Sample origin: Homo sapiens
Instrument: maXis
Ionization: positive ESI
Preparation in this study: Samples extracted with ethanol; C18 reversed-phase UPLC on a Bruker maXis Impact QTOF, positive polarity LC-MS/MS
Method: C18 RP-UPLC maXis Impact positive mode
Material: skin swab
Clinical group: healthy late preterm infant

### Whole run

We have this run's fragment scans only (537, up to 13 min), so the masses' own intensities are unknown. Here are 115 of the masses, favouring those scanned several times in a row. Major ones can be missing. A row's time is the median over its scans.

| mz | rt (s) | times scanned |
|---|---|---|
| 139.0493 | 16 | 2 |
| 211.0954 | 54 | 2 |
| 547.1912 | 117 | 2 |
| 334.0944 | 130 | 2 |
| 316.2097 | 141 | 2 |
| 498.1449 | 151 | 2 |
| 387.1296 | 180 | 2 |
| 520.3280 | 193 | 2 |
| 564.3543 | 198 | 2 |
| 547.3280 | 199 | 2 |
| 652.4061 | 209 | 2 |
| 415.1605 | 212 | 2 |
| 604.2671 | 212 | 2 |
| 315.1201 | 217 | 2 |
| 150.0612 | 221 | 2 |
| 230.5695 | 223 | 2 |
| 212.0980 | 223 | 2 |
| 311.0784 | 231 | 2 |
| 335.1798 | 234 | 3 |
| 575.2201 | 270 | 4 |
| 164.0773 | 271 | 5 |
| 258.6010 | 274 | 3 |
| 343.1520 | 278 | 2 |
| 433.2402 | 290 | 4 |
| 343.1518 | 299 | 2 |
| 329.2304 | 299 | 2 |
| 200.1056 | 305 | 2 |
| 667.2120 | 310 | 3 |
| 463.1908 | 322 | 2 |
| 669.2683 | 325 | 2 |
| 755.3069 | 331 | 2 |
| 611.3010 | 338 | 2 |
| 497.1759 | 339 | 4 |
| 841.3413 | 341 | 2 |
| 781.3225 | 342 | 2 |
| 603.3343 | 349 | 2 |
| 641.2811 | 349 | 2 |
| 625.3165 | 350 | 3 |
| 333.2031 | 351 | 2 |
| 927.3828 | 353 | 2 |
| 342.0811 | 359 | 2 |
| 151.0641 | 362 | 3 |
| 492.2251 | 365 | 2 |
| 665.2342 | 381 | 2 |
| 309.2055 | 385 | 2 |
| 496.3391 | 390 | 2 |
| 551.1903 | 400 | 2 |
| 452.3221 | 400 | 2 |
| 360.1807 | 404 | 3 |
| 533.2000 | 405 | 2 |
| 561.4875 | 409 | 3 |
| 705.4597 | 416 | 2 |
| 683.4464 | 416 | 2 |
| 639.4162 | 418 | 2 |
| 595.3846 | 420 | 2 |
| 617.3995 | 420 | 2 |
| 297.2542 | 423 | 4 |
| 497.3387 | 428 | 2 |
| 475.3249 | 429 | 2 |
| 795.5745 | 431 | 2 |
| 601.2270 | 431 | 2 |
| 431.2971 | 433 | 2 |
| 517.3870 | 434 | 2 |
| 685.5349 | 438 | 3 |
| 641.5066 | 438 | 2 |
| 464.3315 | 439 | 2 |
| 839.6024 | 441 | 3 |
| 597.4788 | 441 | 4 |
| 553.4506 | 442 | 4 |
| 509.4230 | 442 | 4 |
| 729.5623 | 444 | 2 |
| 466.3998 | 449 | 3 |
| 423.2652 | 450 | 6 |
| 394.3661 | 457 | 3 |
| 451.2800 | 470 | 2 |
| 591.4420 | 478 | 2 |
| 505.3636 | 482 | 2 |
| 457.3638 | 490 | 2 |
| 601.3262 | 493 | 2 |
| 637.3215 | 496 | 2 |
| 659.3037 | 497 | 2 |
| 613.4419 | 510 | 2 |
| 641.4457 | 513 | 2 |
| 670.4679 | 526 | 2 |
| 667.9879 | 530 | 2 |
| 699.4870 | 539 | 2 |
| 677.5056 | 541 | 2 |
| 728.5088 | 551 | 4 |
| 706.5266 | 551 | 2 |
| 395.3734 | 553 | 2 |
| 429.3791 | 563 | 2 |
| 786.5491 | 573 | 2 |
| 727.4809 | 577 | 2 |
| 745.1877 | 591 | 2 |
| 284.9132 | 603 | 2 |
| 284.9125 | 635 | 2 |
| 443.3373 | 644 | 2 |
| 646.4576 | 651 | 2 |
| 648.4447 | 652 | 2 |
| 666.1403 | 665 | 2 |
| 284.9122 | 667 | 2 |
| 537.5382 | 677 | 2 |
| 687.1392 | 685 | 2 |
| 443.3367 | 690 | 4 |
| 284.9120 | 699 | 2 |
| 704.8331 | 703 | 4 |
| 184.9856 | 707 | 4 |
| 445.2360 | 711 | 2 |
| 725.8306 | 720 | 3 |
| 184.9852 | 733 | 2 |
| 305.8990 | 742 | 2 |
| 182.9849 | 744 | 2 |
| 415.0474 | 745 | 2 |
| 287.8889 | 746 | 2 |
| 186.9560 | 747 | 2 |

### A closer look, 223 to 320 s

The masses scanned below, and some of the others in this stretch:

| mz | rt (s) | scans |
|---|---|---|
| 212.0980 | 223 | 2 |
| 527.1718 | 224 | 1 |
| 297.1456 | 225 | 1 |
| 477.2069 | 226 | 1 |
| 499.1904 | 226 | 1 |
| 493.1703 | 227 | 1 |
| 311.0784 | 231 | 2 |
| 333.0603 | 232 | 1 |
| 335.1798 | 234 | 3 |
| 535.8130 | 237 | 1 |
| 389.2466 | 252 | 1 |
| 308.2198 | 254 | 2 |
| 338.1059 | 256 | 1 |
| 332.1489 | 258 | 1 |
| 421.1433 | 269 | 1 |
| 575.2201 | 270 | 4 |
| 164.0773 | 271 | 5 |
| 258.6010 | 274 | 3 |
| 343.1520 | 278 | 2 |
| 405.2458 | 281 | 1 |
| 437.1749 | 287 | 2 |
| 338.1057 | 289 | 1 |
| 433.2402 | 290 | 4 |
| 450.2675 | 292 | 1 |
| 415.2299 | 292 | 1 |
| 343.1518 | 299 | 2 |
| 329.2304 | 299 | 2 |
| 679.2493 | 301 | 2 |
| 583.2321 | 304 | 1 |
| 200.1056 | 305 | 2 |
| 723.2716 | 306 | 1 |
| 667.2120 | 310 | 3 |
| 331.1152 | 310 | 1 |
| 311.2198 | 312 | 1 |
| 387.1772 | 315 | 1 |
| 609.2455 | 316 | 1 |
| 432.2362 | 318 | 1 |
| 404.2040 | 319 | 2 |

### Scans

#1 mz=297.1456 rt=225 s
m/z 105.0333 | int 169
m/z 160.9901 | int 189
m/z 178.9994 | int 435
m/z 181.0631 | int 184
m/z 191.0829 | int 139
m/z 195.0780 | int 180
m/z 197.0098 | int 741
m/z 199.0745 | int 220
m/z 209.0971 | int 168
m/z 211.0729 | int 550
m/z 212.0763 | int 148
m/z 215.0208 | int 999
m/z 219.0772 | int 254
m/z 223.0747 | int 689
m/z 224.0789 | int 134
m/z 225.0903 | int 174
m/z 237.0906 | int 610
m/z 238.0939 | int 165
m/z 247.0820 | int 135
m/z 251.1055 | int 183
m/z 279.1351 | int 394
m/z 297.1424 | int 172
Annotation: Ion formula probably C19H21O3+. A better scan would help confirm this. Much of the strong signal is not assigned to this ion.

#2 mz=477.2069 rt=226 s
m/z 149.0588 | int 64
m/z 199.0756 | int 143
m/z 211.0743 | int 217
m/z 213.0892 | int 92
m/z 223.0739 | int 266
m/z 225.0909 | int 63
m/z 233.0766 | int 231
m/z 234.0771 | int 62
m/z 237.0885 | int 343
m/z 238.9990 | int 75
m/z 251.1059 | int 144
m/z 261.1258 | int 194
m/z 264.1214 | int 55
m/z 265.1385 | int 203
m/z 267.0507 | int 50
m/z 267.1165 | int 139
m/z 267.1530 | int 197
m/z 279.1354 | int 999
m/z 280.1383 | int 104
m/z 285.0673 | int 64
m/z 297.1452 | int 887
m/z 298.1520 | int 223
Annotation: Ion formula probably C25H33O9+. A better scan would help confirm this. Much of the strong signal is not assigned to this ion.

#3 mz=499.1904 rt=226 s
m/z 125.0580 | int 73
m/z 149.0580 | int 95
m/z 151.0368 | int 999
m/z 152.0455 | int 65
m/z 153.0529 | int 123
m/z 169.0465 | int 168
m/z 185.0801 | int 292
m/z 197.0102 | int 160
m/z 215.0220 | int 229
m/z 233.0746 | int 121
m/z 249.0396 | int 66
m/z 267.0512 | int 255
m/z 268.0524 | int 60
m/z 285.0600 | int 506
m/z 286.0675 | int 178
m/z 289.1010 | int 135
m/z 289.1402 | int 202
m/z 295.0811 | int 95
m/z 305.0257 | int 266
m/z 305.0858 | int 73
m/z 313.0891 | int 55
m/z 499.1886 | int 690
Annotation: C25H32NaO9+; most likely C25H32O9 as [M+Na]+. No structure assigned. This ion alone may not settle the call. Estimated probability 0.77.
Annotated peaks: 305.0257 C12H10NaO8+; 289.1402 C15H22NaO4+; 197.0102 C8H5O6+; 169.0465 C6H10NaO4+; 153.0529 C6H10NaO3+; 151.0368 C6H8NaO3+; 149.0580 C7H10NaO2+; 125.0580 C5H10NaO2+

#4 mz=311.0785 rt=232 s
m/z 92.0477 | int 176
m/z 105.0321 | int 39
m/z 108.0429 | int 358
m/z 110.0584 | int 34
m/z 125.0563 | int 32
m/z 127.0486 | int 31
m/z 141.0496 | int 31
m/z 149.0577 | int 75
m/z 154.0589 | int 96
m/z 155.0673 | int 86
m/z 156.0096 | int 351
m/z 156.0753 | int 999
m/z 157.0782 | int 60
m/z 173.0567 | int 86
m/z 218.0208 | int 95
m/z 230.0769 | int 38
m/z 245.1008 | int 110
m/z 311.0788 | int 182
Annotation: [M+H]+, C12H14N4O4S, COc1cc(NS(=O)(=O)c2ccc(N)cc2)nc(OC)n1, Sulfadimethoxine [level 2] The isomer Sulfadoxine (COc1ncnc(NS(=O)(=O)c2ccc(N)cc2)c1OC) fits about as well. Class: Benzenoids / Benzene and substituted derivatives.
Annotated peaks: 311.0788 C12H15N4O4S+ precursor; 245.1008 C12H13N4O2+ (H2O2S lost); 173.0567 C6H9N2O4+; 156.0753 C6H10N3O2+; 141.0496 C6H9N2S+; 127.0486 C5H7N2O2+; 125.0563 C2H9N2O4+

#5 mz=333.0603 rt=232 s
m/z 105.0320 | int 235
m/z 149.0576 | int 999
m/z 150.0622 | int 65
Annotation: Comes out with scan 4, and the two masses fit one molecule, C12H14N4O4S, as [M+H]+ there and [M+Na]+ here. Tentatively Sulfadimethoxine, COc1cc(NS(=O)(=O)c2ccc(N)cc2)nc(OC)n1 (C12H14N4O4S, [M+Na]+). This ion alone may not settle the call. Estimated probability 0.63.

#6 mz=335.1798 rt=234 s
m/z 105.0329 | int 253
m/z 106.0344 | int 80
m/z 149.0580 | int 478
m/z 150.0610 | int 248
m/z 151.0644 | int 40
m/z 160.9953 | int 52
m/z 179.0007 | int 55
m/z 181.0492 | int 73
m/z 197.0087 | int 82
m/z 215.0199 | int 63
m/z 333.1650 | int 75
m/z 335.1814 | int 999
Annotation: Ion formula probably C17H28NaO5+. This ion alone may not settle the call. Estimated probability 0.73.
Annotated peaks: 335.1814 C17H28NaO5+ precursor; 149.0580 C7H10NaO2+

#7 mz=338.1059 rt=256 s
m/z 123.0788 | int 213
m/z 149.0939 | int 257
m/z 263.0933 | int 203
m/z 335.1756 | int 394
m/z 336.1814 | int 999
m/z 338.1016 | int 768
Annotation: Ion formula probably C18H18NaO5+. What was isolated is the M+1 isotope of that ion.

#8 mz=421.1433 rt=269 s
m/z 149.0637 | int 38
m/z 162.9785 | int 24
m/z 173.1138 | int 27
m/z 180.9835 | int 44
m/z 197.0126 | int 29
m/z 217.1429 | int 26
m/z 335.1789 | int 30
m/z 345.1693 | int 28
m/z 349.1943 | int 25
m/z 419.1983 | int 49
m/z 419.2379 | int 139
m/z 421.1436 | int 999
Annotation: Ion formula probably C19H26NaO9+. A better scan would help confirm this.

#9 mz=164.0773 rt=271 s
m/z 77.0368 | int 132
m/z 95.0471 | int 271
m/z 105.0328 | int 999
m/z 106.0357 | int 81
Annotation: Ion formula C10H11O2+; adduct and structure open. What was isolated is the M+1 isotope of that ion. Estimated probability 0.92.

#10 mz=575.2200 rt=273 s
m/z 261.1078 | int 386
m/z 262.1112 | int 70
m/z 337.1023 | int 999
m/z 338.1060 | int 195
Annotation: Ion formula probably C31H36NaO9+. Estimated probability 0.60.
Annotated peaks: 337.1023 C18H18NaO5+; 261.1078 C13H18NaO4+

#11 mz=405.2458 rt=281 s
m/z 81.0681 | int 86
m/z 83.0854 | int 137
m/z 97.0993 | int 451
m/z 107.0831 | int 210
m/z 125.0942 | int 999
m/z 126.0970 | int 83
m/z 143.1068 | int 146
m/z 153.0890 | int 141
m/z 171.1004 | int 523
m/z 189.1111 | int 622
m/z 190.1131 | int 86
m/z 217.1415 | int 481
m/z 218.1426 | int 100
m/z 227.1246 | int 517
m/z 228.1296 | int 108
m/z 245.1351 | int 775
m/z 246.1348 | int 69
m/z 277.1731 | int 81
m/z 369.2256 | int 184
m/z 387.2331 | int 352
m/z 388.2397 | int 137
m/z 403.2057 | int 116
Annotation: Ion formula C20H37O8+; adduct and structure open. A better scan would help confirm this. Much of the strong signal is not assigned to this ion.

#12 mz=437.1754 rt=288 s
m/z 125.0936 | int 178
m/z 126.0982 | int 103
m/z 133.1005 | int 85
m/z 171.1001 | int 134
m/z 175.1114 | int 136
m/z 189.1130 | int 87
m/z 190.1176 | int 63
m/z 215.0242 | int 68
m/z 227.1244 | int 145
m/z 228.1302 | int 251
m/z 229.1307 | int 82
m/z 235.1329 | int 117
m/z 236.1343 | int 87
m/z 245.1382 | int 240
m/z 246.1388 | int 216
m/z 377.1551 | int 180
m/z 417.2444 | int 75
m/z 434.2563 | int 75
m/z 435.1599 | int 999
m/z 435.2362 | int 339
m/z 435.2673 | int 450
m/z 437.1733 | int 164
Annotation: C20H30NaO9+; most likely C20H30O9 as [M+Na]+. No structure assigned.

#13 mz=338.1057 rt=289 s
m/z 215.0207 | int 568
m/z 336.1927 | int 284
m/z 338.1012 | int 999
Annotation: Ion formula probably C18H18NaO5+. What was isolated is the M+1 isotope of that ion.

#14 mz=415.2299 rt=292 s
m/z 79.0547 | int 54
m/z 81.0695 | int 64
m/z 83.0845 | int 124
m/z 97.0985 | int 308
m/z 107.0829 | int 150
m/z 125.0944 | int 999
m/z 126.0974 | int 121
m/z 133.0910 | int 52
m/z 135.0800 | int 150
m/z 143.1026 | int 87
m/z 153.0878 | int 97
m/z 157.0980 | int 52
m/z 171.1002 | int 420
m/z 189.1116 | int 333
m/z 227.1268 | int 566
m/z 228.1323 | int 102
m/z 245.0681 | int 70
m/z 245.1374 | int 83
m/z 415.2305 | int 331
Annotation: Ion formula C21H35O8+; adduct and structure open.

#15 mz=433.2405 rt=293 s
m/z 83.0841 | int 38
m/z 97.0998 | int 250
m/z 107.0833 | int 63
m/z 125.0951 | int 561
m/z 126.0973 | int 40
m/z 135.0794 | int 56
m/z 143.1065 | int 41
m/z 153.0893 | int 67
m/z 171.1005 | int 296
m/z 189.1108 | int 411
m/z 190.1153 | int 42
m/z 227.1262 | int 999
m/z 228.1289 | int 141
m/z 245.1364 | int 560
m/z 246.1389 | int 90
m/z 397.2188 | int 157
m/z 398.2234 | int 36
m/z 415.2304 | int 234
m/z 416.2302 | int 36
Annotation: Ion formula probably C21H37O9+.
Annotated peaks: 415.2304 C21H35O8+ (H2O lost); 397.2188 C21H33O7+ (2 H2O lost); 245.1364 C12H21O5+; 227.1262 C12H19O4+; 189.1108 C9H17O4+; 171.1005 C9H15O3+; 143.1065 C8H15O2+; 135.0794 C9H11O+; 125.0951 C8H13O+; 97.0998 C7H13+

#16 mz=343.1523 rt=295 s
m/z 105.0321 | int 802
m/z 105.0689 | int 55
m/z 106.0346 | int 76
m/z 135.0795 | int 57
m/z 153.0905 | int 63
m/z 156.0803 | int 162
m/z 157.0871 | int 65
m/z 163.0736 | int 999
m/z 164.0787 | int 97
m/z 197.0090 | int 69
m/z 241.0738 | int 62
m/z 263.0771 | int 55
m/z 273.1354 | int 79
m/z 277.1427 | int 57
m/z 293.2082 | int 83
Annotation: Ion formula C20H23O5+; adduct and structure open. A better scan would help confirm this. Much of the strong signal is not assigned to this ion.

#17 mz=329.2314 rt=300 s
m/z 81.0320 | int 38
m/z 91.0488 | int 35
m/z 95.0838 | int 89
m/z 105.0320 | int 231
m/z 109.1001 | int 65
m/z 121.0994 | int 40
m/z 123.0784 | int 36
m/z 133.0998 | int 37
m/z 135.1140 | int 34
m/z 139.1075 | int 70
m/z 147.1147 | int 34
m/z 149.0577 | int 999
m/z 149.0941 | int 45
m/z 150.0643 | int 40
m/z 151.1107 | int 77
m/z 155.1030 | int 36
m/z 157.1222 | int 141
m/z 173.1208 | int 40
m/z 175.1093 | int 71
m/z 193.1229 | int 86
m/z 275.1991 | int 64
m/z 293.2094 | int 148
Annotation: Ion formula C18H33O5+; adduct and structure open. A better scan would help confirm this. Much of the strong signal is not assigned to this ion.

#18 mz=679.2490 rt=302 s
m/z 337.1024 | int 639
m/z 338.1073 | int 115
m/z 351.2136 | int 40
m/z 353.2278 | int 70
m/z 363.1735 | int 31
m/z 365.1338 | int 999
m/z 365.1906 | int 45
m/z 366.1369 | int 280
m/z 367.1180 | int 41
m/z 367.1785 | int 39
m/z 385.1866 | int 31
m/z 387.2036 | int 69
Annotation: Candidate ion formulas, none certain: C29H43O18+ 0.21. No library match.

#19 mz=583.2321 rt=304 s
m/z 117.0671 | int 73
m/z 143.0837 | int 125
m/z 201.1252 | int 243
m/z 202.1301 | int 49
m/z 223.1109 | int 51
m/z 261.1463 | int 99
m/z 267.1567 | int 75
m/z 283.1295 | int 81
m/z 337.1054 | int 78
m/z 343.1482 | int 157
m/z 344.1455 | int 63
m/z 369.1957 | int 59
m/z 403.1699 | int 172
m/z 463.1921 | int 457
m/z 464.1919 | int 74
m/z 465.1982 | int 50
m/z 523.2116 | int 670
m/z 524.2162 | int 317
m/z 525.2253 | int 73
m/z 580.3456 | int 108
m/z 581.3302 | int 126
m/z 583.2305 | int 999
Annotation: C26H40NaO13+; most likely C26H40O13 as [M+Na]+. No structure assigned. Estimated probability 0.70.
Annotated peaks: 583.2305 C26H40NaO13+ precursor; 523.2116 C24H36NaO11+ (C2H4O2 lost); 403.1699 C20H28NaO7+; 369.1957 C19H29O7+; 343.1482 C18H24NaO5+; 283.1295 C16H20NaO3+; 201.1252 C12H18NaO+

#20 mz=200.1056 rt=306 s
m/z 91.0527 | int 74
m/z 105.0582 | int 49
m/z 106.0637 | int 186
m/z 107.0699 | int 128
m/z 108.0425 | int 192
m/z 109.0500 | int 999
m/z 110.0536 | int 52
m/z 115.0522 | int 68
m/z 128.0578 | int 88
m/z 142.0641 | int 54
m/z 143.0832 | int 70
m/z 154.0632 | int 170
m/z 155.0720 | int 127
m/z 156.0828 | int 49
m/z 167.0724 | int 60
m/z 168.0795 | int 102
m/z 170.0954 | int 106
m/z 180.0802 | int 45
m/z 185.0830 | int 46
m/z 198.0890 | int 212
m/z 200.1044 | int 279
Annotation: Ion formula C13H14NO+; adduct and structure open. A better scan would help confirm this. Much of the strong signal is not assigned to this ion.

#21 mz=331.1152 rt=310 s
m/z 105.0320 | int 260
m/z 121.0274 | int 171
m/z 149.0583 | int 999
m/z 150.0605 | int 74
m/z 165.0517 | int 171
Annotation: C18H19O6+; most likely C18H18O6 as [M+H]+. No structure assigned. Estimated probability 0.77. Class: Benzene and substituted derivatives.
Annotated peaks: 149.0583 C9H9O2+; 121.0274 C7H5O2+; 105.0320 C7H5O+
Structure candidates for C18H18O6 [M+H]+, most likely first: O=C(OCCOCCOC(=O)c1ccc(O)cc1)c1ccccc1 (in silico), p=0.16; O=C(OCCOCCOC(=O)c1ccccc1O)c1ccccc1 (in silico), p=0.03; none of these, p=0.81

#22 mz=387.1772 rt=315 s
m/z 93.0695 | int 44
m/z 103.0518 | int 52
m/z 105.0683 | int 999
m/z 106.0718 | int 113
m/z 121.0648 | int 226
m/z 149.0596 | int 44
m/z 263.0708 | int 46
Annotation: Tentatively Cc1ccc(C2OC3COC(c4ccc(C)cc4)OC3C(C(O)CO)O2)cc1 (C22H26O6, [M+H]+). Estimated probability 0.64.
Annotated peaks: 149.0596 C9H9O2+; 121.0648 C8H9O+; 105.0683 C8H9+; 93.0695 C7H9+
Structure candidates for C22H26O6 [M+H]+, most likely first: Cc1ccc(C2OC3COC(c4ccc(C)cc4)OC3C(C(O)CO)O2)cc1, p=0.64; Cc1ccccc1C1OC2COC(c3ccccc3C)OC2C(C(O)CO)O1, p=0.03; none of these, p=0.33

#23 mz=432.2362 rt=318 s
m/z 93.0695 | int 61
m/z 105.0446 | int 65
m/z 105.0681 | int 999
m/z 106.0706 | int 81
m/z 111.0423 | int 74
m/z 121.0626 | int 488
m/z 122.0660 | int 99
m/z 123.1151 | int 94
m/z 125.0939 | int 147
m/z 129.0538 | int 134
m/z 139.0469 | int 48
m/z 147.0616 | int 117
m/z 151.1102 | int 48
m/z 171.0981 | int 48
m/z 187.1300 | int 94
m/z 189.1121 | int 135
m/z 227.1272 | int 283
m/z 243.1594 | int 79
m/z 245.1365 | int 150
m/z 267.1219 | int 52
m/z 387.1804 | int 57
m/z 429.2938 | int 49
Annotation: Ion formula C24H34NO6+; adduct and structure open. A better scan would help confirm this. Much of the strong signal is not assigned to this ion.

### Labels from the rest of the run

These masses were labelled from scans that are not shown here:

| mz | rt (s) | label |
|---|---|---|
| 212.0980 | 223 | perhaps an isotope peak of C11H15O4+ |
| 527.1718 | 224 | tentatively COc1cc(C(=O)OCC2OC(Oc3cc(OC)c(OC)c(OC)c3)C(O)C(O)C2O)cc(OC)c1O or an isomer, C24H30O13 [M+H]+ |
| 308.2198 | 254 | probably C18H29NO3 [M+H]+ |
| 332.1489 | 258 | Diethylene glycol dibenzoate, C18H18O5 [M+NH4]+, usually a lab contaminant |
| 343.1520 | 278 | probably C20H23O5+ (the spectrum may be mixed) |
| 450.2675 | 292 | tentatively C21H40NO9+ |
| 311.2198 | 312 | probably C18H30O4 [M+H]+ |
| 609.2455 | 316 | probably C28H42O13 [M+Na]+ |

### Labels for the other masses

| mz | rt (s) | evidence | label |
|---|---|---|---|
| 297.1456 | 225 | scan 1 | tentatively C19H21O3+ (the spectrum may be mixed) |
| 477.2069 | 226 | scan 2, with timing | probably [M+H]+ of the molecule that gives 499.1904 (C25H32O9) |
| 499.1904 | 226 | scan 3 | probably C25H32O9 [M+Na]+ |
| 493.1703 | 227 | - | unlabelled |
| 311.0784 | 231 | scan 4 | putatively Sulfadimethoxine or an isomer, C12H14N4O4S [M+H]+, often an added standard |
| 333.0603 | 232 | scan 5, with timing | probably [M+Na]+ of the molecule that gives 311.0784 (putatively Sulfadimethoxine or an isomer), often an added standard |
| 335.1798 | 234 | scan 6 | tentatively C17H28NaO5+ |
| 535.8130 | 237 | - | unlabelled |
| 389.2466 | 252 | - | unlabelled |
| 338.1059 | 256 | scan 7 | perhaps an isotope peak of C18H18NaO5+ |
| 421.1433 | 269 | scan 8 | tentatively C19H26NaO9+ |
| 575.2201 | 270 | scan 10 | tentatively C31H36NaO9+ |
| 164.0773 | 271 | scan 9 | perhaps an isotope peak of C10H11O2+ |
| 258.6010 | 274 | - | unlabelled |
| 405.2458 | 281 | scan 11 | probably C20H37O8+ (the spectrum may be mixed) |
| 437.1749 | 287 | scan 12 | probably C20H30O9 [M+Na]+ |
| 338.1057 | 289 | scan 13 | perhaps an isotope peak of C18H18NaO5+ |
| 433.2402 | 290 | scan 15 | tentatively C21H37O9+ |
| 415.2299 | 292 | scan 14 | probably C21H35O8+ |
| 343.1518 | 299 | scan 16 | probably C20H23O5+ (the spectrum may be mixed) |
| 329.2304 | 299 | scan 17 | probably C18H33O5+ (the spectrum may be mixed) |
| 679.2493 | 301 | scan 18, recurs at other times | unlabelled (perhaps background, or a peak's tail) |
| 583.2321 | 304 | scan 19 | probably C26H40O13 [M+Na]+ |
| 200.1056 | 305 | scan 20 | probably C13H14NO+ (the spectrum may be mixed) |
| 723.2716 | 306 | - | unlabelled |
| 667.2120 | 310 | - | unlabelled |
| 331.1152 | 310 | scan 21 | probably C18H18O6 [M+H]+ |
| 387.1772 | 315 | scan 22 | tentatively Cc1ccc(C2OC3COC(c4ccc(C)cc4)OC3C(C(O)CO)O2)cc1, C22H26O6 [M+H]+ |
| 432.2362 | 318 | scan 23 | probably C24H34NO6+ (the spectrum may be mixed) |
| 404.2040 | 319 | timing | probably [M+NH4]+ of the molecule that gives 387.1772 (C22H26O6) |

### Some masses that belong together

- At 226 s, 2 masses probably come from one molecule, C25H32O9: 499.1904 [M+Na]+ and 477.2069 [M+H]+.
- At 231 s, 2 masses probably come from one molecule, putatively Sulfadimethoxine or an isomer (C12H14N4O4S), often an added standard: 311.0784 [M+H]+ and 333.0603 [M+Na]+.
- At 315 s, 2 masses probably come from one molecule, tentatively Cc1ccc(C2OC3COC(c4ccc(C)cc4)OC3C(C(O)CO)O2)cc1 (C22H26O6): 387.1772 [M+H]+ and 404.2040 [M+NH4]+.